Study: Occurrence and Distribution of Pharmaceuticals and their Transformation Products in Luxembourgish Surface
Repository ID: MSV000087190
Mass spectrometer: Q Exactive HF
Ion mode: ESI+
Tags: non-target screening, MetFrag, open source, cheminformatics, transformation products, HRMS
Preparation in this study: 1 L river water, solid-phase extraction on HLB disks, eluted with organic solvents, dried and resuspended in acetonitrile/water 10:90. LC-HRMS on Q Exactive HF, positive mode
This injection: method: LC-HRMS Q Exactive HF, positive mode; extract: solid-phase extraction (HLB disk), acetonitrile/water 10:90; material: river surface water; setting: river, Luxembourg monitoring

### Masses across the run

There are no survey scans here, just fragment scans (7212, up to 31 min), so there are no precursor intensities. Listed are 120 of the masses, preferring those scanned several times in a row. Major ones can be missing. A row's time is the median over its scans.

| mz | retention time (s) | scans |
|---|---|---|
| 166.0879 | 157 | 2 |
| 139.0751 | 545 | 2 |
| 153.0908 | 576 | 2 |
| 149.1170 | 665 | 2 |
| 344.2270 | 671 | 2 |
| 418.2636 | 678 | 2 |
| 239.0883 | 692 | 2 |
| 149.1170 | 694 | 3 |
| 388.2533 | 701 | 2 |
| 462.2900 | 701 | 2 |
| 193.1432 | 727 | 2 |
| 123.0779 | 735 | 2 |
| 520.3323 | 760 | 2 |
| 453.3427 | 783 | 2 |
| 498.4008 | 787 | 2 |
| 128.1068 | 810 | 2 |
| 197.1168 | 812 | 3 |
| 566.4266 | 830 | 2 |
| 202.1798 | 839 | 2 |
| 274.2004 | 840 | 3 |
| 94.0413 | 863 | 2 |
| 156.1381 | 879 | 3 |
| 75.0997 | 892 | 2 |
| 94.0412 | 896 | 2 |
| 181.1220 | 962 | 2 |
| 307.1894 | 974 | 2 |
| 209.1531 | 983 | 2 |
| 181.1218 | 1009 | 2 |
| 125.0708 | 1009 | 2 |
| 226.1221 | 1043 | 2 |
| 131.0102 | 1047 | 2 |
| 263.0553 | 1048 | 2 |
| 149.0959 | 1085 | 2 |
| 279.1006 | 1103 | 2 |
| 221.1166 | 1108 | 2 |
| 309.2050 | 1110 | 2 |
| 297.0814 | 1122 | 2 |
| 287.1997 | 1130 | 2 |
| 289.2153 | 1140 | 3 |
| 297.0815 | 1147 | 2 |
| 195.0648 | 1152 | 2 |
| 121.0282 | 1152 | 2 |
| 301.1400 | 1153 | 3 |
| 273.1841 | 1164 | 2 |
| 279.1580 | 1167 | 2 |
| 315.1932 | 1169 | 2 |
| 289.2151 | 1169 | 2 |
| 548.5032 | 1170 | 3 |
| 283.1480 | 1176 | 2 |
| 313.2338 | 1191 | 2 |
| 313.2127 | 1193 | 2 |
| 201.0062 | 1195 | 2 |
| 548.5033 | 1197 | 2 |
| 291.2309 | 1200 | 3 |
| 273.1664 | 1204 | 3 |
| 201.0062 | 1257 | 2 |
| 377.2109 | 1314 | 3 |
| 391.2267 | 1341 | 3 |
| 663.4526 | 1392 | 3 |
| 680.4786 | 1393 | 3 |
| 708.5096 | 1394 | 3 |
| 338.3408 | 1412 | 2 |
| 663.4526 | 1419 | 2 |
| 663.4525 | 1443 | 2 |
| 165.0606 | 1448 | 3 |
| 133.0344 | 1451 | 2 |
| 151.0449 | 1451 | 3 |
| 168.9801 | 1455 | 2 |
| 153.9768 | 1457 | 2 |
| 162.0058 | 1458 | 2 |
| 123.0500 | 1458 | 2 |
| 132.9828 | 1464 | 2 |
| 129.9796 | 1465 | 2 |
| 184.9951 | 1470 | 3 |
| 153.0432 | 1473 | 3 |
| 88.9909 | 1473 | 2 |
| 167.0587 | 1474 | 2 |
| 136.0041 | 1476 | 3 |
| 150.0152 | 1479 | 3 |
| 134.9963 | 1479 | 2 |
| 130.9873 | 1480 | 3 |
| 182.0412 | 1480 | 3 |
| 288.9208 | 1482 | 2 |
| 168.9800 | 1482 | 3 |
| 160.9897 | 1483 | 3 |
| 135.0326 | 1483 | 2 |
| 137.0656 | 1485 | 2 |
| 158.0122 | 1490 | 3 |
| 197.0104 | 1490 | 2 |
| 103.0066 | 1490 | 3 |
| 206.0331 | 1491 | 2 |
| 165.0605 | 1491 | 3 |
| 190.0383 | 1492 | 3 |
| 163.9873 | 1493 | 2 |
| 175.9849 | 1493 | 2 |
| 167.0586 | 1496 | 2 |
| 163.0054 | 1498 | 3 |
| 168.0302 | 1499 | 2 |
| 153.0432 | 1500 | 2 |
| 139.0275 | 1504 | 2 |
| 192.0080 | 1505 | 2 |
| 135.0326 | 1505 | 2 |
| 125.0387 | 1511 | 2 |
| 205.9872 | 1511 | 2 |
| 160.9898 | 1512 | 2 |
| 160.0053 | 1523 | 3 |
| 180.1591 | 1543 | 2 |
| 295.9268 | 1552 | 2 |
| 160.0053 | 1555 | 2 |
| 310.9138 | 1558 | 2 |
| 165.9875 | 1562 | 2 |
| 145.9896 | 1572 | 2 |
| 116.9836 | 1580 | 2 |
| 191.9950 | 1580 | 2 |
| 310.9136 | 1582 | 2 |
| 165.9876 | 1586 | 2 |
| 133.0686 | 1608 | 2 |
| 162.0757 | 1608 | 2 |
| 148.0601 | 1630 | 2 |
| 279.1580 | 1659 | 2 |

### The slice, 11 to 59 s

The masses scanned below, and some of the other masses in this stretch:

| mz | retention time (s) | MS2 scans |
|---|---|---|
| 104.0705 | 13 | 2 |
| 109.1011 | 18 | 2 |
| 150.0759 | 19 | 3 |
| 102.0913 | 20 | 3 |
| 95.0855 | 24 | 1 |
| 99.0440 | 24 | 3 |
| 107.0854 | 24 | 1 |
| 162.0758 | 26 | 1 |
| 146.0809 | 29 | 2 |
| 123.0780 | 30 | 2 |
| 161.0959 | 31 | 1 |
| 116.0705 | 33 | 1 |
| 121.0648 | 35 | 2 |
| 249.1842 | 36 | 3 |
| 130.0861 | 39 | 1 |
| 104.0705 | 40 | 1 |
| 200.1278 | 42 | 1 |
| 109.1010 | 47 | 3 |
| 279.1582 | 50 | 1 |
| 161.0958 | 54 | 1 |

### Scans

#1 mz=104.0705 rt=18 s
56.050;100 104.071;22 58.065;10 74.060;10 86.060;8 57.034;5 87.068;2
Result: Ion formula C4H10NO2+; adduct and structure open. Confidence 1.00.
Annotated peaks:
  56.050 C3H6N+
  57.034 C3H5O+
  58.065 C3H8N+
  74.060 C3H8NO+
  86.060 C4H8NO+
  104.071 C4H10NO2+ precursor

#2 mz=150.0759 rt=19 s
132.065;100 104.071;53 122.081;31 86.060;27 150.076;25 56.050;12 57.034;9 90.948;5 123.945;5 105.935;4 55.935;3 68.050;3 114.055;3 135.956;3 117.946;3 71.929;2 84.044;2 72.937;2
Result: Likely formula C5H11NO4 ([M+H]+, ion C5H12NO4+). Confidence 0.99.
Annotated peaks:
  56.050 C3H6N+
  57.034 C3H5O+
  86.060 C4H8NO+
  104.071 C4H10NO2+
  122.081 C4H12NO3+
  132.065 C5H10NO3+
  150.076 C5H12NO4+ precursor
Candidates for C5H11NO4 [M+H]+, with the chance of each:
  N-[1,3-dihydroxy-2-(hydroxymethyl)propan-2-yl]formamide, O=CNC(CO)(CO)CO 0.24
  N-(2,3,4-trihydroxybutyl)formamide, O=CNCC(O)C(O)CO 0.06
  something else 0.70

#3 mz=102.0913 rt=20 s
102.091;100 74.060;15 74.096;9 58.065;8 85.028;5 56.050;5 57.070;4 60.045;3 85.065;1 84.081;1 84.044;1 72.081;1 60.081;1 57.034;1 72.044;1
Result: Ion formula C5H12NO+; adduct and structure open. Confidence 1.00.
Annotated peaks:
  56.050 C3H6N+
  57.070 C4H9+
  58.065 C3H8N+
  60.045 C2H6NO+
  60.081 C3H10N+
  72.081 C4H10N+
  74.060 C3H8NO+
  74.096 C4H12N+
  84.081 C5H10N+
  85.065 C5H9O+
  102.091 C5H12NO+ precursor

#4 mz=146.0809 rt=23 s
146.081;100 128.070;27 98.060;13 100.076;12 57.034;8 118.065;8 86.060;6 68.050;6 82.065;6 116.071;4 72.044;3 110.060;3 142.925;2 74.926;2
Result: Ion formula C6H12NO3+; adduct and structure open. Confidence 1.00.
Annotated peaks:
  57.034 C3H5O+
  68.050 C4H6N+
  72.044 C3H6NO+
  82.065 C5H8N+
  86.060 C4H8NO+
  98.060 C5H8NO+
  100.076 C5H10NO+
  110.060 C6H8NO+
  116.071 C5H10NO2+
  128.070 C6H10NO2+
  146.081 C6H12NO3+ precursor

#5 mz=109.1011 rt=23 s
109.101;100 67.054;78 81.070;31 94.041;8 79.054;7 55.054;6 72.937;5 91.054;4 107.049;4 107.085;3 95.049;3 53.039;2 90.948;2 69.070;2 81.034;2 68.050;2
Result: Ion formula C8H13+; adduct and structure open. Confidence 1.00.
Annotated peaks:
  55.054 C4H7+
  67.054 C5H7+
  79.054 C6H7+
  81.070 C6H9+
  109.101 C8H13+ precursor

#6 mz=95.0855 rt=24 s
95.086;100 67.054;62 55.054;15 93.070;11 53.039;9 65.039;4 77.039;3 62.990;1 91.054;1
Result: Ion formula C7H11+; adduct and structure open. Confidence 1.00.
Annotated peaks:
  53.039 C4H5+
  55.054 C4H7+
  65.039 C5H5+
  67.054 C5H7+
  95.086 C7H11+ precursor
Candidates for C7H12O [M+H-H2O]+, with the chance of each:
  2E,4Z-Heptadien-1-ol, CCC=CC=CCO 0.11
  something else 0.89

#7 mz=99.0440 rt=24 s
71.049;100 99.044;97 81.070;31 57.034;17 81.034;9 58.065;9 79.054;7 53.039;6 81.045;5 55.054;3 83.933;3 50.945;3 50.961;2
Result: Ion formula C5H7O2+; adduct and structure open. Confidence 1.00.
Annotated peaks:
  53.039 C4H5+
  57.034 C3H5O+
  71.049 C4H7O+
  81.034 C5H5O+
  99.044 C5H7O2+ precursor

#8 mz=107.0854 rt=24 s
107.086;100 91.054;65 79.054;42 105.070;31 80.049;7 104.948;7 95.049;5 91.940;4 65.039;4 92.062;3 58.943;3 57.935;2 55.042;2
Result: Ion formula C8H11+; adduct and structure open. Confidence 1.00.
Annotated peaks:
  65.039 C5H5+
  79.054 C6H7+
  91.054 C7H7+
  107.086 C8H11+ precursor
Candidates for C8H12O [M+H-H2O]+, with the chance of each:
  2,5-dimethylcyclohexa-2,4-dien-1-ol, CC1=CC=C(C)C(O)C1 0.07
  1,5-dimethylcyclohexa-2,4-dien-1-ol, CC1=CC=CC(C)(O)C1 0.06
  1,4-dimethylcyclohexa-2,4-dien-1-ol, CC1=CCC(C)(O)C=C1 0.05
  something else 0.82

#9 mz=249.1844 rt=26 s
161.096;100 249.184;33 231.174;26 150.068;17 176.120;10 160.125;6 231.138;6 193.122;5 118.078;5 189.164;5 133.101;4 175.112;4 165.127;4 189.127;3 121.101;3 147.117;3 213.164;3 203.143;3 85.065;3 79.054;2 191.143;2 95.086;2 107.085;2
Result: Tentative composition C16H25O2+. Confidence 0.86.
Annotated peaks:
  133.101 C10H13+
  150.068 C9H10O2+•
  161.096 C11H13O+
  176.120 C12H16O+•
  189.164 C14H21+
  193.122 C12H17O2+
  231.174 C16H23O+
  249.184 C16H25O2+ precursor

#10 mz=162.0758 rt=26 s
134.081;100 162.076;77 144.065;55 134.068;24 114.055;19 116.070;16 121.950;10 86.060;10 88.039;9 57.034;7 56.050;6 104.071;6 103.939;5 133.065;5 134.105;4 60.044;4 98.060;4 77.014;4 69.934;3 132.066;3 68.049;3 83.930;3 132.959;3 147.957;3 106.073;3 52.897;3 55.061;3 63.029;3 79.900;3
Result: Likely formula C6H11NO4 ([M+H]+, ion C6H12NO4+). Confidence 0.75.
Annotated peaks:
  56.050 C3H6N+
  57.034 C3H5O+
  60.044 C2H6NO+
  86.060 C4H8NO+
  88.039 C3H6NO2+
  98.060 C5H8NO+
  104.071 C4H10NO2+
  114.055 C5H8NO2+
  116.070 C5H10NO2+
  134.081 C5H12NO3+
  144.065 C6H10NO3+
  162.076 C6H12NO4+ precursor

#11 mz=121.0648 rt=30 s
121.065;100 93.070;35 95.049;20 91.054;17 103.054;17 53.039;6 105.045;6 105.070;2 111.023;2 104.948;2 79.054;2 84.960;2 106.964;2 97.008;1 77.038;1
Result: Ion formula C8H9O+; adduct and structure open. Confidence 1.00.
Annotated peaks:
  53.039 C4H5+
  79.054 C6H7+
  91.054 C7H7+
  93.070 C7H9+
  95.049 C6H7O+
  103.054 C8H7+
  121.065 C8H9O+ precursor

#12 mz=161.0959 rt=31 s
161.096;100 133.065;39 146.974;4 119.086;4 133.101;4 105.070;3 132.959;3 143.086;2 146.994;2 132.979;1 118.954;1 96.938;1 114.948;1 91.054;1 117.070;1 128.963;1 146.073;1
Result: Ion formula C11H13O+; adduct and structure open. Confidence 1.00.
Annotated peaks:
  105.070 C8H9+
  119.086 C9H11+
  133.065 C9H9O+
  133.101 C10H13+
  143.086 C11H11+
  161.096 C11H13O+ precursor

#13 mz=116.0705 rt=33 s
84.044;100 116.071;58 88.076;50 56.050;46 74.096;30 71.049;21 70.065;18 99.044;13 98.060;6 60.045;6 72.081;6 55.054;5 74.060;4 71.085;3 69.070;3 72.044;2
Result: Ion formula C5H10NO2+; adduct and structure open. Confidence 1.00.
Annotated peaks:
  55.054 C4H7+
  56.050 C3H6N+
  60.045 C2H6NO+
  70.065 C4H8N+
  71.049 C4H7O+
  72.081 C4H10N+
  74.060 C3H8NO+
  84.044 C4H6NO+
  88.076 C4H10NO+
  98.060 C5H8NO+
  99.044 C5H7O2+
  116.071 C5H10NO2+ precursor

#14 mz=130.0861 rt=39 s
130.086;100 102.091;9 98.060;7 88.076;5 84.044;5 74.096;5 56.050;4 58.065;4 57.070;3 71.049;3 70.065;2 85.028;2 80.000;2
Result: Ion formula C6H12NO2+; adduct and structure open. Confidence 1.00.
Annotated peaks:
  56.050 C3H6N+
  57.070 C4H9+
  58.065 C3H8N+
  70.065 C4H8N+
  71.049 C4H7O+
  74.096 C4H12N+
  84.044 C4H6NO+
  85.028 C4H5O2+
  88.076 C4H10NO+
  98.060 C5H8NO+
  102.091 C5H12NO+
  130.086 C6H12NO2+ precursor

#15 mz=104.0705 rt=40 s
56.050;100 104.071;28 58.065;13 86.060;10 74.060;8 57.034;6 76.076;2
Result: Ion formula C4H10NO2+; adduct and structure open. Confidence 1.00.
Annotated peaks:
  56.050 C3H6N+
  57.034 C3H5O+
  58.065 C3H8N+
  74.060 C3H8NO+
  86.060 C4H8NO+
  104.071 C4H10NO2+ precursor

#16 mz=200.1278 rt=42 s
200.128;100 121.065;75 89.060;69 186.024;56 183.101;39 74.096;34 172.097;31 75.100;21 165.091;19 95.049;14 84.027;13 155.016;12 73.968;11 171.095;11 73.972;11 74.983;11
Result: Ion formula C10H18NO3+; adduct and structure open. Confidence 0.99.
Annotated peaks:
  89.060 C4H9O2+
  95.049 C6H7O+
  121.065 C8H9O+
  165.091 C10H13O2+
  172.097 C8H14NO3+
  183.101 C10H15O3+
  200.128 C10H18NO3+ precursor

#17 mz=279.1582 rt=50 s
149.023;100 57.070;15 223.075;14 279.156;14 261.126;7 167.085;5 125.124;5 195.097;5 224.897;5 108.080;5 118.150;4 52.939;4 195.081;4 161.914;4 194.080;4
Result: Likely formula C16H22O4 ([M+H]+, ion C16H23O4+). Confidence 1.00.
Annotated peaks:
  57.070 C4H9+
  149.023 C8H5O3+
  167.085 C13H11+
  195.081 C14H11O+
  279.156 C16H23O4+ precursor

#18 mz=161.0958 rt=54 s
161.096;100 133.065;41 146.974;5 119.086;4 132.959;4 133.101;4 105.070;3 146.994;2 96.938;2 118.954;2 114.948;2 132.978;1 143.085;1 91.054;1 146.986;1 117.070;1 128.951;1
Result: Ion formula C11H13O+; adduct and structure open. Confidence 1.00.
Annotated peaks:
  105.070 C8H9+
  119.086 C9H11+
  133.065 C9H9O+
  133.101 C10H13+
  161.096 C11H13O+ precursor

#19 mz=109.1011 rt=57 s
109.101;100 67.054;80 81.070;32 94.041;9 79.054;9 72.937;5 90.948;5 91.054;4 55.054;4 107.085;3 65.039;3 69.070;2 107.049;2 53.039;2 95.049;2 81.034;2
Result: Ion formula C8H13+; adduct and structure open. Confidence 1.00.
Annotated peaks:
  55.054 C4H7+
  67.054 C5H7+
  79.054 C6H7+
  81.070 C6H9+
  109.101 C8H13+ precursor

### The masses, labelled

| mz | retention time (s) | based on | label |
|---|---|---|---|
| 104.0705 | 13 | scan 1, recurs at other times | C4H10NO2+ (perhaps background, or a peak's tail) |
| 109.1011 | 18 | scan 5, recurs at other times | C8H13+ (perhaps background, or a peak's tail) |
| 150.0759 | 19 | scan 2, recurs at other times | probably C5H11NO4 [M+H]+ (perhaps background, or a peak's tail) |
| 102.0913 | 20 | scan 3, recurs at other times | C5H12NO+ (perhaps background, or a peak's tail) |
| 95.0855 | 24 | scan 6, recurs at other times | C7H11+ (perhaps background, or a peak's tail) |
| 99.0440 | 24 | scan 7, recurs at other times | C5H7O2+ (perhaps background, or a peak's tail) |
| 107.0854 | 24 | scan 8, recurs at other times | C8H11+ (perhaps background, or a peak's tail) |
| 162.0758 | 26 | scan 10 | probably C6H11NO4 [M+H]+ |
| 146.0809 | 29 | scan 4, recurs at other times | C6H12NO3+ (perhaps background, or a peak's tail) |
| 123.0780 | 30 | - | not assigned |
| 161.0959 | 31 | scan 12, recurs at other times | C11H13O+ (perhaps background, or a peak's tail) |
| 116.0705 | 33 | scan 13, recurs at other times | C5H10NO2+ (perhaps background, or a peak's tail) |
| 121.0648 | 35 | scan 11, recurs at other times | C8H9O+ (perhaps background, or a peak's tail) |
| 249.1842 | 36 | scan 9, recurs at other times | tentatively C16H25O2+ (perhaps background, or a peak's tail) |
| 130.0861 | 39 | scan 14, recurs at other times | C6H12NO2+ (perhaps background, or a peak's tail) |
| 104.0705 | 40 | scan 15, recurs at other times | C4H10NO2+ (perhaps background, or a peak's tail) |
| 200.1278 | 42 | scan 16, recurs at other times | C10H18NO3+ (perhaps background, or a peak's tail) |
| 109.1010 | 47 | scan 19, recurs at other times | C8H13+ (perhaps background, or a peak's tail) |
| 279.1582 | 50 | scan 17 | probably C16H22O4 [M+H]+ |
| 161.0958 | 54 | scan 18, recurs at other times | C11H13O+ (perhaps background, or a peak's tail) |